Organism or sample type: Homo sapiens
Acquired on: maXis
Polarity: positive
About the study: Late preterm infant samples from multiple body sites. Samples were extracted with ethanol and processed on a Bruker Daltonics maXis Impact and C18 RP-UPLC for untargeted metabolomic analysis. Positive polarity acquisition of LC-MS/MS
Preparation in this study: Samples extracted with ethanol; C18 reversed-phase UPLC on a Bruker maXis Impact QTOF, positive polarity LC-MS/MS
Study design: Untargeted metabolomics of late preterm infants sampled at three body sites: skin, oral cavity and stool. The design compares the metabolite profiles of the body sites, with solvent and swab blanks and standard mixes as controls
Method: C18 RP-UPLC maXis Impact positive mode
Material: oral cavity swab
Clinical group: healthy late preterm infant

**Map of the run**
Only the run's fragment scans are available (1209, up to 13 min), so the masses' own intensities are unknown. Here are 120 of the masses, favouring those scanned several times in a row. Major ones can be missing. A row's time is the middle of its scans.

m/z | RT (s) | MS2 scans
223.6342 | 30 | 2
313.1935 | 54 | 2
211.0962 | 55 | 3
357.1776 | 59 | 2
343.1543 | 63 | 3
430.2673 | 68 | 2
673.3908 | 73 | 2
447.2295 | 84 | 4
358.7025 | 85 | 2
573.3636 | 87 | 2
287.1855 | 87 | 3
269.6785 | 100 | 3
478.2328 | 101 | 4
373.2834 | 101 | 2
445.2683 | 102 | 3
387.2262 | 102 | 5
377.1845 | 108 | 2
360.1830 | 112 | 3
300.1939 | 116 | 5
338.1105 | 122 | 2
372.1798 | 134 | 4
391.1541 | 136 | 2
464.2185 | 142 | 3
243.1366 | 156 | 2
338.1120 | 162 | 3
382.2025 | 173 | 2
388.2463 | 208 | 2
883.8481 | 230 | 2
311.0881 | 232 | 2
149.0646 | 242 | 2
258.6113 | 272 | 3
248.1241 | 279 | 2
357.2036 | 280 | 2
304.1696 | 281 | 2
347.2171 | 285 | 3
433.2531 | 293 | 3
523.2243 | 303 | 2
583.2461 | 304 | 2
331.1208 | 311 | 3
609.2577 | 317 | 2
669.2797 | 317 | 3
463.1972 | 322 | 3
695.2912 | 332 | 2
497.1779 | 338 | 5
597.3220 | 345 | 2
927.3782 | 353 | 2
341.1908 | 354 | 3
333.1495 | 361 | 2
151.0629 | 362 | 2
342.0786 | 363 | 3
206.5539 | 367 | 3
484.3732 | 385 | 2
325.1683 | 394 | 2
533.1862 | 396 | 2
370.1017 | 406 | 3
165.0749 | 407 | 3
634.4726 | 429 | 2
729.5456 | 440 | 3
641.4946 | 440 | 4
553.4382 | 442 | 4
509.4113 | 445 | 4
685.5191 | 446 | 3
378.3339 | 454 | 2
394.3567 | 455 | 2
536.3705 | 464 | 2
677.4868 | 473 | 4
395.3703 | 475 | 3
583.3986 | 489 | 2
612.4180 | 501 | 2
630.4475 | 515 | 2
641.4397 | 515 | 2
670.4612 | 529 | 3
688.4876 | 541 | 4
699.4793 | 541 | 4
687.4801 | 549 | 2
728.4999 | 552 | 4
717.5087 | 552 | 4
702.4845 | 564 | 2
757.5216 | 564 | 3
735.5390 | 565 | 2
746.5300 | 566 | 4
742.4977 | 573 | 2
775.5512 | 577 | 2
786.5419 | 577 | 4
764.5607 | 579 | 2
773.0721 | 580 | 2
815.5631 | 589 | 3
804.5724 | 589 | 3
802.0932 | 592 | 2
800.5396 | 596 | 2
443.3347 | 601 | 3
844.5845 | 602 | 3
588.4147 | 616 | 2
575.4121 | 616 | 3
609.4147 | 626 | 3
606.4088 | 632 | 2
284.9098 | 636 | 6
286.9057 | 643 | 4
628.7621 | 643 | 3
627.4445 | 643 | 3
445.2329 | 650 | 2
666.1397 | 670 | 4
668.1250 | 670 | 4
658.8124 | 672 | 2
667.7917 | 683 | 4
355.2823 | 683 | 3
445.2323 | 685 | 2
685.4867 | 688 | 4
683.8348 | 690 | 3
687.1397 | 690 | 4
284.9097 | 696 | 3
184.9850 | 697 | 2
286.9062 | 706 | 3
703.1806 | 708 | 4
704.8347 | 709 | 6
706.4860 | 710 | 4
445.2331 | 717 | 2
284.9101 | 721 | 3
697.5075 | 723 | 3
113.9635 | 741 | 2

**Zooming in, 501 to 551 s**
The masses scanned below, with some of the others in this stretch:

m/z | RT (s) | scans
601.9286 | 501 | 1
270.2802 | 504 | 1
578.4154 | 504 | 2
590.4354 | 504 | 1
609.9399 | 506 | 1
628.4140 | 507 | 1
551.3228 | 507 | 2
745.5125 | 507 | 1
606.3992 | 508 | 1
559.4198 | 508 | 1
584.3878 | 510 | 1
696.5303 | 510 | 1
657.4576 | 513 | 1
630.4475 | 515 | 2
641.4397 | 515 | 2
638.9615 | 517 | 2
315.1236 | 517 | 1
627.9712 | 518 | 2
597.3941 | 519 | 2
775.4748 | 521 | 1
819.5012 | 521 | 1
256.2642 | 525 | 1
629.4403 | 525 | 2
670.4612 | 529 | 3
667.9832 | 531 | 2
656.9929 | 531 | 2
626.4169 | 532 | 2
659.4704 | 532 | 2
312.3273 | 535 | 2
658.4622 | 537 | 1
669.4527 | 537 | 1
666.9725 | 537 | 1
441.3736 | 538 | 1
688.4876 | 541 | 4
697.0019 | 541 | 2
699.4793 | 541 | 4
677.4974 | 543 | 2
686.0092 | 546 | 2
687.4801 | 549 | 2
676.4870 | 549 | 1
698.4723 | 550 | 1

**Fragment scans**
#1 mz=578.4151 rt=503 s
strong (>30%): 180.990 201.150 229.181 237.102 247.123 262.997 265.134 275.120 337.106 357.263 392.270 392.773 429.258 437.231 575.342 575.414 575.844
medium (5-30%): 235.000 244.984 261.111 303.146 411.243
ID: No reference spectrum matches. Candidate ion formulas, none certain: C30H61NO7P+ 0.11.

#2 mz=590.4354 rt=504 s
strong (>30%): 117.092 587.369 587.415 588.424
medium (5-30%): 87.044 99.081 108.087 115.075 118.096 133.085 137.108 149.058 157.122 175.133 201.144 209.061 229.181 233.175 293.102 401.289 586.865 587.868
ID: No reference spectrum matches. No formula scored well. Small ions: 137.108 C8H13N2+, 87.044 C4H7O2+.

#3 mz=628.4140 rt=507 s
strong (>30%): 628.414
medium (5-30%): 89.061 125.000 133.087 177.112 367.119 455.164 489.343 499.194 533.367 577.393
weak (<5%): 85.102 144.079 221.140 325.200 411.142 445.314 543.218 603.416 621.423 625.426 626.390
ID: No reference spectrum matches. No formula scored well. Small ions: 89.061 C4H9O2+, 85.102 C6H13+.

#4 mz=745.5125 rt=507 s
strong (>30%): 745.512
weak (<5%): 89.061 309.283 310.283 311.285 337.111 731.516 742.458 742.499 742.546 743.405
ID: Best ion formula, uncertain: C38H74NaO12+. Another ion of the same compound would help confirm this.

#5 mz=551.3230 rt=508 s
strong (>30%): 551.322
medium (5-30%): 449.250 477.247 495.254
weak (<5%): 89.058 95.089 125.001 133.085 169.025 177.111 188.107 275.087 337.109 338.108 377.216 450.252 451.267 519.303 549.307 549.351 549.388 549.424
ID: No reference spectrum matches. No formula scored well. Small ions: 89.058 C4H9O2+.

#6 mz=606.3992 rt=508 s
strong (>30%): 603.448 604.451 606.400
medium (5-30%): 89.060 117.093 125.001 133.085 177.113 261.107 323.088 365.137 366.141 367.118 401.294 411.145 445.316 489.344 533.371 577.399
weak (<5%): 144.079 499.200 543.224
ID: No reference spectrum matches. No formula scored well. Small ions: 89.060 C4H9O2+.

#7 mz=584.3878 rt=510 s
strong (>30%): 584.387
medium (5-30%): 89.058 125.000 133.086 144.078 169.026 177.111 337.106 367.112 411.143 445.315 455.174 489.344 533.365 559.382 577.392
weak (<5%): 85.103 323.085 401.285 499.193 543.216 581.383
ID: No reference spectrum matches. No formula scored well. Small ions: 89.058 C4H9O2+, 85.103 C6H13+.

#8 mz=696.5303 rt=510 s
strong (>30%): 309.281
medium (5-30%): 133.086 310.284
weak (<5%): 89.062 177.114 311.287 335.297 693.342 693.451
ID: Tentatively CCCCCCCCC=CCCCCCCCC(=O)OCCOCCOCCOCCOCCOCCOCCOCCOCCO or a related isomer (C36H70O11, [M+NH4]+).
Annotated peaks: 89.062 C4H9O2+; 133.086 C6H13O3+; 309.281 C20H37O2+

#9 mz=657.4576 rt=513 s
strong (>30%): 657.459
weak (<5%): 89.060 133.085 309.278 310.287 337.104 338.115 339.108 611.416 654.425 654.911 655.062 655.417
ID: Best ion formula, uncertain: C34H66NaO10+. This scan alone may not settle the call.

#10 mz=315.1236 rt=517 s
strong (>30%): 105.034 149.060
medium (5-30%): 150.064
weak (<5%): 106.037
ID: Likely Diethylene glycol dibenzoate, O=C(OCCOCCOC(=O)c1ccccc1)c1ccccc1 or a close isomer (C18H18O5, [M+H]+).
Annotated peaks: 105.034 C7H5O+; 149.060 C9H9O2+
Candidates for C18H18O5 [M+H]+, with the chance of each: 0.42 Diethylene glycol dibenzoate, O=C(OCCOCCOC(=O)c1ccccc1)c1ccccc1; 0.58 something else

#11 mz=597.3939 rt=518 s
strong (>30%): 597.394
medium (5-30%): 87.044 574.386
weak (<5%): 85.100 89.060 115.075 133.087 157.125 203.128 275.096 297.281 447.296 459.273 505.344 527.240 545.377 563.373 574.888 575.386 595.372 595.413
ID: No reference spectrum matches. No formula scored well. Small ions: 89.060 C4H9O2+, 87.044 C4H7O2+, 85.100 C6H13+.

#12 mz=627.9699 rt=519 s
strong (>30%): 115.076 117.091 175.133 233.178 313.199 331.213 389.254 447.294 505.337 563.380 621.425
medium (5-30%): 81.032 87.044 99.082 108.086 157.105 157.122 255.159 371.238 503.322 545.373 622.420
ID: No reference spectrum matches. No formula scored well. Small ions: 87.044 C4H7O2+.

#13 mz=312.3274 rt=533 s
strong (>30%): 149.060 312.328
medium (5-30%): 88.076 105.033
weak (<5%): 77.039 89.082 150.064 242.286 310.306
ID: The ion is C20H42NO+. This scan alone may not settle the call.

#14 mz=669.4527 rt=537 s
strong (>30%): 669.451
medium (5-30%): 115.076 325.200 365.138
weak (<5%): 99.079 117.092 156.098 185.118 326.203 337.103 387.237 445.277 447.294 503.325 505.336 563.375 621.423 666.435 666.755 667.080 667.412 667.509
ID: Best ion formula, uncertain: C35H67NaO8P+. Another ion of the same compound would help confirm this.

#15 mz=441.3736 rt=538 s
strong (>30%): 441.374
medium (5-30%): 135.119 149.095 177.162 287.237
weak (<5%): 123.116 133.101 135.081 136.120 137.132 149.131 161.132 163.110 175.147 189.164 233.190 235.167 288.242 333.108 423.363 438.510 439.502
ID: Likely 11-oxo-alpha-amyrin, CC1CCC2(C)CCC3(C)C(=CC(=O)C4C5(C)CCC(O)C(C)(C)C5CCC43C)C2C1C or a close isomer (C30H48O2, [M+H]+). Class: Prenol lipids. This scan alone may not settle the call.
Annotated peaks: 123.116 C9H15+; 133.101 C10H13+; 135.081 C9H11O+; 135.119 C10H15+; 137.132 C10H17+; 149.095 C10H13O+; 149.131 C11H17+; 161.132 C12H17+; 175.147 C13H19+; 177.162 C13H21+; 189.164 C14H21+; 233.190 C16H25O+; 235.167 C15H23O2+; 287.237 C20H31O+; 423.363 C30H47O+ (loss of H2O); 441.374 C30H49O2+ precursor
Candidates for C30H48O2 [M+H]+, with the chance of each: 0.47 11-oxo-alpha-amyrin, CC1CCC2(C)CCC3(C)C(=CC(=O)C4C5(C)CCC(O)C(C)(C)C5CCC43C)C2C1C; 0.20 11-oxo-beta-amyrin, CC1(C)CCC2(C)CCC3(C)C(=CC(=O)C4C5(C)CCC(O)C(C)(C)C5CCC43C)C2C1; 0.33 something else

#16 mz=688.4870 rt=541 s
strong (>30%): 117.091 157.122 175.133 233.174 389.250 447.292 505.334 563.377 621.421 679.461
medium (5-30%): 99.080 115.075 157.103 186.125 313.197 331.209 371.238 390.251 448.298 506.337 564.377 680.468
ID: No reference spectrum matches. No formula scored well.

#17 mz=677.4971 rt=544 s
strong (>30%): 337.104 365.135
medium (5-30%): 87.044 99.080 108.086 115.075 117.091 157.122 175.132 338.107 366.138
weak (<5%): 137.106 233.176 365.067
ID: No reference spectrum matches. Candidate ion formulas, none certain: C38H70NaO8+ 0.13. Small ions: 87.044 C4H7O2+.

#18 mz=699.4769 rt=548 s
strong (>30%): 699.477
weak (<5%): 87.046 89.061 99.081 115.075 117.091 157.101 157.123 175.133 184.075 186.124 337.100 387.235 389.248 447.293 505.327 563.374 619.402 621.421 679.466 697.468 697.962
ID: A weak lead: PC 30:4, C38H68NO8P, [M+H]+. The selected precursor is its M+1 isotope peak.

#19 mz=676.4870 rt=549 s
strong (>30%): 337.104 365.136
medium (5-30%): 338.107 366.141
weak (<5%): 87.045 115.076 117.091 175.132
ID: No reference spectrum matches. Candidate ion formulas, none certain: C36H71NO8P+ 0.15.

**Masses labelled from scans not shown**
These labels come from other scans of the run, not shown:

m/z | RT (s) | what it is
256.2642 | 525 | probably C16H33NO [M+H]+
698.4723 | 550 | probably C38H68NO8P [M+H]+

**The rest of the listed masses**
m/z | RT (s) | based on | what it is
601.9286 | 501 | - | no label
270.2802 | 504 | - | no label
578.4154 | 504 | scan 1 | no label
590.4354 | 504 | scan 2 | no label
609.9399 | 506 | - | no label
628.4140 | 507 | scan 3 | no label
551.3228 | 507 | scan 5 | no label
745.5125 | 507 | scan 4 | tentatively C38H74NaO12+
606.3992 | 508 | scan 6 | no label
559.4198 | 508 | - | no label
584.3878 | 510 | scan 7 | no label
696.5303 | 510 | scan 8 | tentatively CCCCCCCCC=CCCCCCCCC(=O)OCCOCCOCCOCCOCCOCCOCCOCCOCCO or an isomer, C36H70O11 [M+NH4]+, usually a lab contaminant
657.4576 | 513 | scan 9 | tentatively C34H66NaO10+
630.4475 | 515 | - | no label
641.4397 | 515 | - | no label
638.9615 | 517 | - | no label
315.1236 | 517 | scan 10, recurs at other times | likely Diethylene glycol dibenzoate or an isomer, C18H18O5 [M+H]+, usually a lab contaminant (perhaps background, or a peak's tail)
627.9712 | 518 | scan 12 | no label
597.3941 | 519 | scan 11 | no label
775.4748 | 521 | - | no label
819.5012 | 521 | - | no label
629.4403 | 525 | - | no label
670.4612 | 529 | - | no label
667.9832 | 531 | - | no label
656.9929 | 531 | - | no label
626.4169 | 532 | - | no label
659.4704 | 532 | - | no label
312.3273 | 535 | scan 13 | probably C20H42NO+
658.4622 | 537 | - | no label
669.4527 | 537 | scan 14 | tentatively C35H67NaO8P+
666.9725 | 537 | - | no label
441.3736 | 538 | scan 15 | likely 11-oxo-alpha-amyrin or an isomer, C30H48O2 [M+H]+
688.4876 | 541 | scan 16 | no label
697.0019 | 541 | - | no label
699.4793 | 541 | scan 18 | perhaps an isotope peak of C38H69NO8P+
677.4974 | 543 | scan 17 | no label
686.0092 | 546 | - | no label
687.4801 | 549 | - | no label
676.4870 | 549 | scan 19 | no label